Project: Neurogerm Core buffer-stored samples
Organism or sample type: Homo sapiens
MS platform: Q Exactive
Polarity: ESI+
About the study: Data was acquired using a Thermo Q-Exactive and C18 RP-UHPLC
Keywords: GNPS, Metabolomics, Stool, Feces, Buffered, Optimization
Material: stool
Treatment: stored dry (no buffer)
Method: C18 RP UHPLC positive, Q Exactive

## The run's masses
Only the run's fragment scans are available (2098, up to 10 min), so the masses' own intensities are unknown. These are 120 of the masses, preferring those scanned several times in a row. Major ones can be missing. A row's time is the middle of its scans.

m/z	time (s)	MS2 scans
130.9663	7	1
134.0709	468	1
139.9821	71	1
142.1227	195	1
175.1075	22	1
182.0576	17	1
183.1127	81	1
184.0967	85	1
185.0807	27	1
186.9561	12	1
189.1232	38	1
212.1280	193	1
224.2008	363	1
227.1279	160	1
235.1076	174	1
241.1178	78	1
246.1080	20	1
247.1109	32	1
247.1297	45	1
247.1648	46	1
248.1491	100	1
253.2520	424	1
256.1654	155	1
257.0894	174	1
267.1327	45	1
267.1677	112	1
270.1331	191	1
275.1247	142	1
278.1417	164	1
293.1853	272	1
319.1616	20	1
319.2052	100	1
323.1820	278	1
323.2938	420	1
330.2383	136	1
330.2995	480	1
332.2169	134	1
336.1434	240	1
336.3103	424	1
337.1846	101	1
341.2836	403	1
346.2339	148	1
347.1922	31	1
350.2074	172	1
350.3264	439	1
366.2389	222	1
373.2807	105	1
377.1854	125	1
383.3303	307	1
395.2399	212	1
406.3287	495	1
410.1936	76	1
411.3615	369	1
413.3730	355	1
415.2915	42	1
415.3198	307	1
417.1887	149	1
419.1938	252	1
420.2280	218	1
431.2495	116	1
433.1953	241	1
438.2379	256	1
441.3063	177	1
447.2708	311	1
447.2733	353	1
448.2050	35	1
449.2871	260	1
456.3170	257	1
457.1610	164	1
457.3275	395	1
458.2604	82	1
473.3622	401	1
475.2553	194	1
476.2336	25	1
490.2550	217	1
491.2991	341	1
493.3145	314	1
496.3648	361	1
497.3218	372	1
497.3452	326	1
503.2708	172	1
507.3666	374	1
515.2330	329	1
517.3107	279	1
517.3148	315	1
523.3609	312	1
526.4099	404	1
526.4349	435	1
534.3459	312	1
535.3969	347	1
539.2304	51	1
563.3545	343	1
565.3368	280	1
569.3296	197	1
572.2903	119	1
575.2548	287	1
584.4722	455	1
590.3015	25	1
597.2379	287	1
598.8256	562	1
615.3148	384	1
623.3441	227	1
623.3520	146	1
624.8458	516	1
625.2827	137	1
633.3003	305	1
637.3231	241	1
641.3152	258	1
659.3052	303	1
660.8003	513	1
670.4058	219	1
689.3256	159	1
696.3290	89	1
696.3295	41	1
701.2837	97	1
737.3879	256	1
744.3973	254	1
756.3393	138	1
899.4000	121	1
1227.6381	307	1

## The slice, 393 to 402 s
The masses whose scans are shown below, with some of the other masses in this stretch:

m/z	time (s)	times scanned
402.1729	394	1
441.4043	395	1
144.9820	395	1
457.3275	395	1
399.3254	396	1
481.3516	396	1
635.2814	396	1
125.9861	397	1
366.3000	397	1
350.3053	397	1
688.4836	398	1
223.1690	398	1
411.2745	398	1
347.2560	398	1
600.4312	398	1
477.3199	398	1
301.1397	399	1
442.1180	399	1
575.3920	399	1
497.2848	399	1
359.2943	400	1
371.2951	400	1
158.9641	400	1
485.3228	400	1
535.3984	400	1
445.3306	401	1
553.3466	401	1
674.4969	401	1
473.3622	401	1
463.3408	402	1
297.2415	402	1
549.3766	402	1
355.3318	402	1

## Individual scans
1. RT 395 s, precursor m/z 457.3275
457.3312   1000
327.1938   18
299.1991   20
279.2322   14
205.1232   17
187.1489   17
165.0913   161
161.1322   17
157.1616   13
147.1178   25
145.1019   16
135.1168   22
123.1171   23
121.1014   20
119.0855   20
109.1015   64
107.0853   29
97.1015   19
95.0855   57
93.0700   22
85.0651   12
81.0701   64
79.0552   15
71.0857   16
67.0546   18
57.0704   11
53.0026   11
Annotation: Ion formula probably C29H45O4+. (p = 0.82).
Possible structures for C29H44O4 [M+H]+ (probability):
  CC(=CCCC(C)=CCCC1(C)CCc2c(C)c(O)c(C)c(C)c2O1)CCC=C(CO)CO 20%
  CC(=CCCC1(C)CCc2c(C)c(O)c(C)c(C)c2O1)CCC=C(C)CCCC(C)C(=O)O (in silico) 7%
  something else 73%
Peak assignments:
  m/z 53.0026 C3HO+
  m/z 57.0704 C4H9+
  m/z 67.0546 C5H7+
  m/z 71.0857 C5H11+
  m/z 81.0701 C6H9+
  m/z 85.0651 C5H9O+
  m/z 93.0700 C7H9+
  m/z 95.0855 C7H11+
  m/z 97.1015 C7H13+
  m/z 107.0853 C8H11+
  m/z 109.1015 C8H13+
  m/z 119.0855 C9H11+
  m/z 121.1014 C9H13+
  m/z 123.1171 C9H15+
  m/z 135.1168 C10H15+
  m/z 145.1019 C11H13+
  m/z 147.1178 C11H15+
  m/z 161.1322 C12H17+
  m/z 165.0913 C10H13O2+
  m/z 187.1489 C14H19+
  m/z 205.1232 C13H17O2+
  m/z 279.2322 C18H31O2+
  m/z 299.1991 C20H27O2+
  m/z 327.1938 C21H27O3+
  m/z 457.3312 C29H45O4+ precursor

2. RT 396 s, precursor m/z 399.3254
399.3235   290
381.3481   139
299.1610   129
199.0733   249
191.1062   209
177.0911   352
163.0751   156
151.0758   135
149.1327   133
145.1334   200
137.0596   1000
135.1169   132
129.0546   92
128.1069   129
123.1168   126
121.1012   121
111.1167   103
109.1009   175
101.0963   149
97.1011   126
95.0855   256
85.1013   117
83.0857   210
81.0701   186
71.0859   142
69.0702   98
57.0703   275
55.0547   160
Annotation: Ion formula probably C27H43O2+. A better scan would help confirm this. (p = 0.83).
Peak assignments:
  m/z 55.0547 C4H7+
  m/z 57.0703 C4H9+
  m/z 69.0702 C5H9+
  m/z 71.0859 C5H11+
  m/z 81.0701 C6H9+
  m/z 83.0857 C6H11+
  m/z 85.1013 C6H13+
  m/z 95.0855 C7H11+
  m/z 97.1011 C7H13+
  m/z 101.0963 C6H13O+
  m/z 109.1009 C8H13+
  m/z 111.1167 C8H15+
  m/z 121.1012 C9H13+
  m/z 123.1168 C9H15+
  m/z 135.1169 C10H15+
  m/z 137.0596 C8H9O2+
  m/z 149.1327 C11H17+
  m/z 151.0758 C9H11O2+
  m/z 163.0751 C10H11O2+
  m/z 177.0911 C11H13O2+
  m/z 191.1062 C12H15O2+
  m/z 399.3235 C27H43O2+ precursor

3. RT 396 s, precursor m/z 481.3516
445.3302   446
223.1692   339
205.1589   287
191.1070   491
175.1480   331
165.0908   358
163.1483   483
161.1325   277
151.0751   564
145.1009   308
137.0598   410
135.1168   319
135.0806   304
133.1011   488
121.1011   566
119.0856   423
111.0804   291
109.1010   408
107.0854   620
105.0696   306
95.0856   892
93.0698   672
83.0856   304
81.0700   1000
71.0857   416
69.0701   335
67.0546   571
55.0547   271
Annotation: Ion formula probably C28H49O6+. (p = 0.89).
Peak assignments:
  m/z 55.0547 C4H7+
  m/z 67.0546 C5H7+
  m/z 69.0701 C5H9+
  m/z 71.0857 C5H11+
  m/z 81.0700 C6H9+
  m/z 83.0856 C6H11+
  m/z 93.0698 C7H9+
  m/z 95.0856 C7H11+
  m/z 105.0696 C8H9+
  m/z 107.0854 C8H11+
  m/z 109.1010 C8H13+
  m/z 111.0804 C7H11O+
  m/z 119.0856 C9H11+
  m/z 121.1011 C9H13+
  m/z 133.1011 C10H13+
  m/z 135.0806 C9H11O+
  m/z 135.1168 C10H15+
  m/z 137.0598 C8H9O2+
  m/z 145.1009 C11H13+
  m/z 151.0751 C9H11O2+
  m/z 161.1325 C12H17+
  m/z 163.1483 C12H19+
  m/z 165.0908 C10H13O2+
  m/z 175.1480 C13H19+
  m/z 191.1070 C12H15O2+
  m/z 205.1589 C14H21O+
  m/z 223.1692 C14H23O2+
  m/z 445.3302 C28H45O4+

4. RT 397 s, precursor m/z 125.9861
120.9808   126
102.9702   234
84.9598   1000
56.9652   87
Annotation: Likely calcium adduct ion: CaC3H4NO2+. (p = 0.65)

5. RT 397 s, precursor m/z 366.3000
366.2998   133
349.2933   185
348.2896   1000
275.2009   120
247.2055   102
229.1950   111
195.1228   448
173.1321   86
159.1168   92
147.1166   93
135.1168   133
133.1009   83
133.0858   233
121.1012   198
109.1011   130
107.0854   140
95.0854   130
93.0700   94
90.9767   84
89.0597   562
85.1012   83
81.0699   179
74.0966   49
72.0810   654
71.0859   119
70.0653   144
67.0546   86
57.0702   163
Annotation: Ion C22H40NO3+, likely [M+H]+ of C22H39NO3; structure open. (p = 0.84).
Peak assignments:
  m/z 57.0702 C4H9+
  m/z 67.0546 C5H7+
  m/z 70.0653 C4H8N+
  m/z 71.0859 C5H11+
  m/z 72.0810 C4H10N+
  m/z 74.0966 C4H12N+
  m/z 81.0699 C6H9+
  m/z 85.1012 C6H13+
  m/z 93.0700 C7H9+
  m/z 95.0854 C7H11+
  m/z 107.0854 C8H11+
  m/z 109.1011 C8H13+
  m/z 121.1012 C9H13+
  m/z 133.1009 C10H13+
  m/z 135.1168 C10H15+
  m/z 147.1166 C11H15+
  m/z 159.1168 C12H15+
  m/z 173.1321 C13H17+
  m/z 247.2055 C17H27O+
  m/z 348.2896 C22H38NO2+
  m/z 366.2998 C22H40NO3+ precursor

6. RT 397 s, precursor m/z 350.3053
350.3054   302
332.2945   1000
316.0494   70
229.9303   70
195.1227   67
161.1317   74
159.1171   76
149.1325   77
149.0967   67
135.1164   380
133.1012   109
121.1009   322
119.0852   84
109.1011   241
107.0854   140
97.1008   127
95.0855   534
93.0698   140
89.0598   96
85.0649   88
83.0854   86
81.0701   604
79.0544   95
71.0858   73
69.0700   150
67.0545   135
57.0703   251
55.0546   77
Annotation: The ion is C22H40NO2+. (p = 1.00).
Peak assignments:
  m/z 55.0546 C4H7+
  m/z 57.0703 C4H9+
  m/z 67.0545 C5H7+
  m/z 69.0700 C5H9+
  m/z 71.0858 C5H11+
  m/z 79.0544 C6H7+
  m/z 81.0701 C6H9+
  m/z 83.0854 C6H11+
  m/z 85.0649 C5H9O+
  m/z 93.0698 C7H9+
  m/z 95.0855 C7H11+
  m/z 97.1008 C7H13+
  m/z 107.0854 C8H11+
  m/z 109.1011 C8H13+
  m/z 119.0852 C9H11+
  m/z 121.1009 C9H13+
  m/z 133.1012 C10H13+
  m/z 135.1164 C10H15+
  m/z 149.0967 C10H13O+
  m/z 149.1325 C11H17+
  m/z 159.1171 C12H15+
  m/z 161.1317 C12H17+
  m/z 332.2945 C22H38NO+
  m/z 350.3054 C22H40NO2+ precursor

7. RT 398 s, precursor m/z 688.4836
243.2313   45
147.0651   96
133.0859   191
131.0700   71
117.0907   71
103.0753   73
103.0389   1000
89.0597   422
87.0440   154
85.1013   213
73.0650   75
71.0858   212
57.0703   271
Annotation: Ion C33H70NO13+, likely [M+NH4]+ of C33H66O13; structure open. (p = 0.99). Class: Carboxylic acids and derivatives.
Possible structures for C33H66O13 [M+NH4]+ (probability):
  CCCCCCCCCCCOCCOCCOCCOCCOCCOCCOCCOCCOCCOCCOCC(=O)O (in silico) 19%
  something else 81%
Peak assignments:
  m/z 57.0703 C4H9+
  m/z 71.0858 C5H11+
  m/z 73.0650 C4H9O+
  m/z 85.1013 C6H13+
  m/z 87.0440 C4H7O2+
  m/z 89.0597 C4H9O2+
  m/z 103.0389 C4H7O3+
  m/z 103.0753 C5H11O2+
  m/z 117.0907 C6H13O2+
  m/z 131.0700 C6H11O3+
  m/z 133.0859 C6H13O3+
  m/z 147.0651 C6H11O4+
  m/z 243.2313 C15H31O2+

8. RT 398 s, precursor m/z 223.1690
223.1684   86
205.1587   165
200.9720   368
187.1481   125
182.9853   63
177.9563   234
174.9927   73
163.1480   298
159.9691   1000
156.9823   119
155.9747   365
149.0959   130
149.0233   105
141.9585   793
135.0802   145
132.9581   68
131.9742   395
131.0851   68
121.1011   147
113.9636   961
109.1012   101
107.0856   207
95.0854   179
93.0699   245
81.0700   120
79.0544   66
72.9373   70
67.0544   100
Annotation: Ion C14H23O2+, likely [M+H]+ of C14H22O2; structure open. Some main peaks are unassigned, so the spectrum may be mixed.

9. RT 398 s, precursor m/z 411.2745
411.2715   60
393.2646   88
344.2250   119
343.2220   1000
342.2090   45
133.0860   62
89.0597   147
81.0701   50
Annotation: Ion formula probably C23H39O6+. Some main peaks are unassigned, so the spectrum may be mixed.

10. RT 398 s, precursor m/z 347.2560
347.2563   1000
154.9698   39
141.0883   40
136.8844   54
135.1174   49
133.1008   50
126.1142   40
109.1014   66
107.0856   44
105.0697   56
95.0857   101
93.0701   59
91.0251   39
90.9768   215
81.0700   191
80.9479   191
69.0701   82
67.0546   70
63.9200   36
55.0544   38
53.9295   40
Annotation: Ion formula probably C20H36NaO3+. Another ion of the same compound would help confirm this. (p = 0.55).
Peak assignments:
  m/z 55.0544 C4H7+
  m/z 67.0546 C5H7+
  m/z 69.0701 C5H9+
  m/z 81.0700 C6H9+
  m/z 93.0701 C7H9+
  m/z 95.0857 C7H11+
  m/z 105.0697 C8H9+
  m/z 107.0856 C8H11+
  m/z 109.1014 C8H13+
  m/z 133.1008 C10H13+
  m/z 135.1174 C10H15+
  m/z 141.0883 C6H14NaO2+
  m/z 347.2563 C20H36NaO3+ precursor

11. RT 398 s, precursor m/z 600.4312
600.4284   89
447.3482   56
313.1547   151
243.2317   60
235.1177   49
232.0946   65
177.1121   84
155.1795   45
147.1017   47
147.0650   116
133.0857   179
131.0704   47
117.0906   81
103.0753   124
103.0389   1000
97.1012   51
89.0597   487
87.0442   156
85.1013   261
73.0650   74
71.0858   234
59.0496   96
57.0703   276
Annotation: Ion C29H62NO11+, likely [M+NH4]+ of C29H58O11; structure open. (p = 0.97).
Possible structures for C29H58O11 [M+NH4]+ (probability):
  CCCCCCCCCCCOCCOCCOCCOCCOCCOCCOCCOCCOCC(=O)O (in silico) 19%
  something else 81%
Peak assignments:
  m/z 57.0703 C4H9+
  m/z 59.0496 C3H7O+
  m/z 71.0858 C5H11+
  m/z 73.0650 C4H9O+
  m/z 85.1013 C6H13+
  m/z 87.0442 C4H7O2+
  m/z 89.0597 C4H9O2+
  m/z 97.1012 C7H13+
  m/z 103.0389 C4H7O3+
  m/z 103.0753 C5H11O2+
  m/z 117.0906 C6H13O2+
  m/z 131.0704 C6H11O3+
  m/z 133.0857 C6H13O3+
  m/z 147.0650 C6H11O4+
  m/z 147.1017 C7H15O3+
  m/z 155.1795 C11H23+
  m/z 177.1121 C8H17O4+
  m/z 235.1177 C10H19O6+
  m/z 243.2317 C15H31O2+
  m/z 600.4284 C29H62NO11+ precursor

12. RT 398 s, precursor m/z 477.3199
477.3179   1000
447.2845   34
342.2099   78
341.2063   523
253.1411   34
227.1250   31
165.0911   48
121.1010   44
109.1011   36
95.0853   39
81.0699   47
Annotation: Fragments with one fitting formula: 121.1010 C9H13+, 109.1011 C8H13+, 95.0853 C7H11+, 81.0699 C6H9+. No formula scored well. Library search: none.

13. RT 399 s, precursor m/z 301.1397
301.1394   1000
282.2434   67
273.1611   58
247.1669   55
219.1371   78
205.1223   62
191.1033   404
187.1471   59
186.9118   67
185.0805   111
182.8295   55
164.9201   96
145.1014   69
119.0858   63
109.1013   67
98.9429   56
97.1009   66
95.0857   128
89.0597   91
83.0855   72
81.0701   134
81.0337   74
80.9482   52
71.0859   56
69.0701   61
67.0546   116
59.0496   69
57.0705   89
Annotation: Ion formula probably C16H22NaO4+. (p = 0.63).
Peak assignments:
  m/z 57.0705 C4H9+
  m/z 59.0496 C3H7O+
  m/z 67.0546 C5H7+
  m/z 69.0701 C5H9+
  m/z 71.0859 C5H11+
  m/z 81.0337 C5H5O+
  m/z 81.0701 C6H9+
  m/z 83.0855 C6H11+
  m/z 95.0857 C7H11+
  m/z 97.1009 C7H13+
  m/z 109.1013 C8H13+
  m/z 119.0858 C9H11+
  m/z 145.1014 C11H13+
  m/z 185.0805 C9H13O4+
  m/z 187.1471 C14H19+
  m/z 191.1033 C10H16NaO2+
  m/z 205.1223 C13H17O2+
  m/z 219.1371 C14H19O2+
  m/z 301.1394 C16H22NaO4+ precursor

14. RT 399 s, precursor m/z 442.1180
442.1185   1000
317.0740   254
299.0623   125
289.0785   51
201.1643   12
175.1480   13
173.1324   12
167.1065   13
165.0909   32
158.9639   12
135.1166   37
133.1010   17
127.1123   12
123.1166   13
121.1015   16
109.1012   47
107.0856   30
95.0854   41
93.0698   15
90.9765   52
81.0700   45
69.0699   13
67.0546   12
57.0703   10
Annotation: Dolutegravir, CC1CCOC2Cn3cc(C(=O)NCc4ccc(F)cc4F)c(=O)c(O)c3C(=O)N12 or a close isomer (C20H19F2N3O5, [M+Na]+). (p = 0.98). Class: Pyridines and derivatives.
Possible structures for C20H19F2N3O5 [M+Na]+ (probability):
  Dolutegravir, CC1CCOC2Cn3cc(C(=O)NCc4ccc(F)cc4F)c(=O)c(O)c3C(=O)N12 35%
  CC1CCOC2Cn3cc(C(=O)NCc4c(F)cccc4F)c(=O)c(O)c3C(=O)N12 5%
  CC(CCO)n1ccn2cc(C(=O)NCc3ccc(F)cc3F)c(=O)c(O)c2c1=O 4%
  something else 56%
Peak assignments:
  m/z 57.0703 C4H9+
  m/z 67.0546 C5H7+
  m/z 69.0699 C5H9+
  m/z 81.0700 C6H9+
  m/z 93.0698 C7H9+
  m/z 95.0854 C7H11+
  m/z 107.0856 C8H11+
  m/z 109.1012 C8H13+
  m/z 123.1166 C9H15+
  m/z 127.1123 C8H15O+
  m/z 133.1010 C10H13+
  m/z 135.1166 C10H15+
  m/z 165.0909 C10H13O2+
  m/z 167.1065 C10H15O2+
  m/z 173.1324 C13H17+
  m/z 442.1185 C20H19F2N3NaO5+ precursor

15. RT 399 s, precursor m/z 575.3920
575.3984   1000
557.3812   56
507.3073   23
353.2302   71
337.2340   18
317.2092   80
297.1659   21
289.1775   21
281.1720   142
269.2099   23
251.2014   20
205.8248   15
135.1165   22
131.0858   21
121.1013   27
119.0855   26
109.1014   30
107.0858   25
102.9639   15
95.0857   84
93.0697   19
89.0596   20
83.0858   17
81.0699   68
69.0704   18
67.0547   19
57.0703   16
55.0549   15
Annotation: Losses from the precursor: H2O to 557.3812. Ranked ion formulas (unconfirmed): C32H56NaO7+ 0.71. Top candidate: [M+Na]+ of C32H56O7. If C32H56NaO7+: assigned ions: 557.3812 C32H54NaO6+, 337.2340 C18H34NaO4+, 297.1659 C14H26NaO5+, 289.1775 C16H26NaO3+, 281.1720 C14H26NaO4+, 251.2014 C16H27O2+, 135.1165 C10H15+, 131.0858 C10H11+, 121.1013 C9H13+, 119.0855 C9H11+, 109.1014 C8H13+, 107.0858 C8H11+, 95.0857 C7H11+, 93.0697 C7H9+, 83.0858 C6H11+, 81.0699 C6H9+, 69.0704 C5H9+, 67.0547 C5H7+, 57.0703 C4H9+, 55.0549 C4H7+. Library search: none.

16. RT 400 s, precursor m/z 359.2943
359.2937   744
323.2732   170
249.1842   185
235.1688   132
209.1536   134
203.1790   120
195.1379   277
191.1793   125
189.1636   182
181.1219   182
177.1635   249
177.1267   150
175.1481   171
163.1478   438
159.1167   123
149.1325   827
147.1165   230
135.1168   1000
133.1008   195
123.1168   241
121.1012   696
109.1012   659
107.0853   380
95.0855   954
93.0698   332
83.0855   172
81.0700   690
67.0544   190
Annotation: C24H40O3, seen as [M+H-H2O]+. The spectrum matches Lithocholic acid, CC(CCC(=O)O)C1CCC2C3CCC4CC(O)CCC4(C)C3CCC12C (MSI level 2). No standard was run, so an isomer is possible.
Peak assignments:
  m/z 67.0544 C5H7+
  m/z 81.0700 C6H9+
  m/z 83.0855 C6H11+
  m/z 93.0698 C7H9+
  m/z 95.0855 C7H11+
  m/z 107.0853 C8H11+
  m/z 109.1012 C8H13+
  m/z 121.1012 C9H13+
  m/z 123.1168 C9H15+
  m/z 133.1008 C10H13+
  m/z 135.1168 C10H15+
  m/z 147.1165 C11H15+
  m/z 149.1325 C11H17+
  m/z 159.1167 C12H15+
  m/z 163.1478 C12H19+
  m/z 175.1481 C13H19+
  m/z 177.1267 C12H17O+
  m/z 177.1635 C13H21+
  m/z 181.1219 C11H17O2+
  m/z 189.1636 C14H21+
  m/z 191.1793 C14H23+
  m/z 195.1379 C12H19O2+
  m/z 203.1790 C15H23+
  m/z 209.1536 C13H21O2+
  m/z 235.1688 C15H23O2+
  m/z 249.1842 C16H25O2+
  m/z 323.2732 C24H35+
  m/z 359.2937 C24H39O2+ precursor

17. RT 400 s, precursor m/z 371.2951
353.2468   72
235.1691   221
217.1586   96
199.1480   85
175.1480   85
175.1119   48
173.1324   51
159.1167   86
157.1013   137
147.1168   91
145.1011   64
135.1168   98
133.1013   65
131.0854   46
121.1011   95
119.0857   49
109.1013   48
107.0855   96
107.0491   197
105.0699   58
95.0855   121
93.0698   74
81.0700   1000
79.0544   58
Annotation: Likely Methyl Deoxycholate, COC(=O)CCC(C)C1CCC2C3CCC4CC(O)CCC4(C)C3CC(O)C12C or a close isomer (C25H42O4, [M+H-2H2O]+). A better scan would help confirm this. (p = 0.72).
Possible structures (probability):
  Methyl Deoxycholate, COC(=O)CCC(C)C1CCC2C3CCC4CC(O)CCC4(C)C3CC(O)C12C as [M+H-2H2O]+ 39%
  COC(=O)CCC(C)C1CCC2C3C(O)CC4CC(O)CCC4(C)C3CCC12C as [M+H-2H2O]+ 5%
  COC(=O)CCC(C)C1CCC2C3CCC4C=CCCC4(C)C3CC(O)C12C as [M+H-H2O]+ 4%
  COC(=O)CCC(C)C1CCC2C3CCC4CC(O)CCC4(C)C3C(O)CC12C as [M+H-2H2O]+ 4%
  CC(CCC(=O)O)C1(C)CCC2C3C(O)CC4CC(O)CCC4(C)C3CCC21C as [M+H-2H2O]+ 3%
  something else 45%
Peak assignments:
  m/z 79.0544 C6H7+
  m/z 81.0700 C6H9+
  m/z 93.0698 C7H9+
  m/z 95.0855 C7H11+
  m/z 105.0699 C8H9+
  m/z 107.0491 C7H7O+
  m/z 107.0855 C8H11+
  m/z 109.1013 C8H13+
  m/z 119.0857 C9H11+
  m/z 121.1011 C9H13+
  m/z 131.0854 C10H11+
  m/z 133.1013 C10H13+
  m/z 135.1168 C10H15+
  m/z 145.1011 C11H13+
  m/z 147.1168 C11H15+
  m/z 157.1013 C12H13+
  m/z 159.1167 C12H15+
  m/z 173.1324 C13H17+
  m/z 175.1119 C12H15O+
  m/z 175.1480 C13H19+
  m/z 199.1480 C15H19+
  m/z 217.1586 C15H21O+
  m/z 235.1691 C15H23O2+

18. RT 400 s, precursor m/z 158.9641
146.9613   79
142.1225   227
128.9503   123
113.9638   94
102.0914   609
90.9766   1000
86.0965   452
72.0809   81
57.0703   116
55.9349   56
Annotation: Reads as salt cluster ion. A better scan would help confirm this. (p = 0.78)

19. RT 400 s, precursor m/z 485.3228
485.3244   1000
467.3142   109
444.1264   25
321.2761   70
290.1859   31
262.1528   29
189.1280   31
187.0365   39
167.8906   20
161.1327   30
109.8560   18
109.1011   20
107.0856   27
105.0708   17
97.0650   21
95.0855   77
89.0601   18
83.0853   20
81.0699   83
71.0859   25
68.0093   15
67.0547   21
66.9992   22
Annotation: Losses from the precursor: H2O to 467.3142. Fragments with one fitting formula: 161.1327 C12H17+, 109.1011 C8H13+, 107.0856 C8H11+, 97.0650 C6H9O+, 95.0855 C7H11+, 89.0601 C4H9O2+, 83.0853 C6H11+, 81.0699 C6H9+, 71.0859 C5H11+, 67.0547 C5H7+. Often a marker: 89.0601 (polyethylene glycol unit); isomers are possible. Ranked ion formulas (unconfirmed): C25H45N2O7+ 0.32; C28H46NaO5+ 0.13. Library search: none.

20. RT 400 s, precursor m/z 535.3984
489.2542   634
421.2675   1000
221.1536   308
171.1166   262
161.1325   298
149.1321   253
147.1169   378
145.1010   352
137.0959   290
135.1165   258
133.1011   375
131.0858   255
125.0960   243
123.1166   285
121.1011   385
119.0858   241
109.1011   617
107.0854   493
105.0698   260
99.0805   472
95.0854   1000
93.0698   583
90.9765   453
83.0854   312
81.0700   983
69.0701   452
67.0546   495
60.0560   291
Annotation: Ion C32H55O6+, likely [M+H]+ of C32H54O6; structure open. (p = 0.71).
Possible structures for C32H54O6 [M+H]+ (probability):
  C=CC=CC(C)C1OC(=O)CCC=CC(C)C(O)CC(O)C=CC(C)C(O)C(C)CC(C)CCC(O)C1C 21%
  C=CC=CC(C)C(O)C(C)C1CCC(C)CC(C)C(O)C(C)C=CC(O)CC(O)C(C)C=CCCC(=O)O1 3%
  something else 76%
Peak assignments:
  m/z 67.0546 C5H7+
  m/z 69.0701 C5H9+
  m/z 81.0700 C6H9+
  m/z 83.0854 C6H11+
  m/z 93.0698 C7H9+
  m/z 95.0854 C7H11+
  m/z 99.0805 C6H11O+
  m/z 105.0698 C8H9+
  m/z 107.0854 C8H11+
  m/z 109.1011 C8H13+
  m/z 119.0858 C9H11+
  m/z 121.1011 C9H13+
  m/z 123.1166 C9H15+
  m/z 125.0960 C8H13O+
  m/z 131.0858 C10H11+
  m/z 133.1011 C10H13+
  m/z 135.1165 C10H15+
  m/z 137.0959 C9H13O+
  m/z 145.1010 C11H13+
  m/z 147.1169 C11H15+
  m/z 149.1321 C11H17+
  m/z 161.1325 C12H17+
  m/z 171.1166 C13H15+
  m/z 221.1536 C14H21O2+

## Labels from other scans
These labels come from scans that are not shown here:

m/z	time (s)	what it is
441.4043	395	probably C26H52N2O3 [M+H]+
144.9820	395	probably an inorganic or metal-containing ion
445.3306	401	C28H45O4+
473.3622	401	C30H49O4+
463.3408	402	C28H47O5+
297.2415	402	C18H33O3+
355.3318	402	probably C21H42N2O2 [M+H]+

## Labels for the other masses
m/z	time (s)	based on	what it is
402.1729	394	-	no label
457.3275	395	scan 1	tentatively C29H45O4+
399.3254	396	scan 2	tentatively C27H43O2+
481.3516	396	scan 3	tentatively C28H49O6+
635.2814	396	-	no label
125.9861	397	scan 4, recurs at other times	probably a calcium adduct ion (perhaps background, or a peak's tail)
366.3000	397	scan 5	probably C22H39NO3 [M+H]+
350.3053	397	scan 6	C22H40NO2+
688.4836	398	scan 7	probably C33H66O13 [M+NH4]+
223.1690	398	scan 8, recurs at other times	probably C14H22O2 [M+H]+ (the spectrum may be mixed) (perhaps background, or a peak's tail)
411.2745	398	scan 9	tentatively C23H39O6+ (the spectrum may be mixed)
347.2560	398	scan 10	tentatively C20H36NaO3+
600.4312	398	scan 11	probably C29H58O11 [M+NH4]+
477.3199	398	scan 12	no label
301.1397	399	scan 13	tentatively C16H22NaO4+
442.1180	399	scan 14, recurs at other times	Dolutegravir or an isomer, C20H19F2N3O5 [M+Na]+ (perhaps background, or a peak's tail)
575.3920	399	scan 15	no label
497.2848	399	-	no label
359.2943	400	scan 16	putatively Lithocholic acid, C24H40O3 [M+H-H2O]+
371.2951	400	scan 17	likely Methyl Deoxycholate or an isomer, C25H42O4 [M+H-2H2O]+
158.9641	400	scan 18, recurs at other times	probably a salt cluster ion (perhaps background, or a peak's tail)
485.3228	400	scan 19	no label
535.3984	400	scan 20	probably C32H54O6 [M+H]+
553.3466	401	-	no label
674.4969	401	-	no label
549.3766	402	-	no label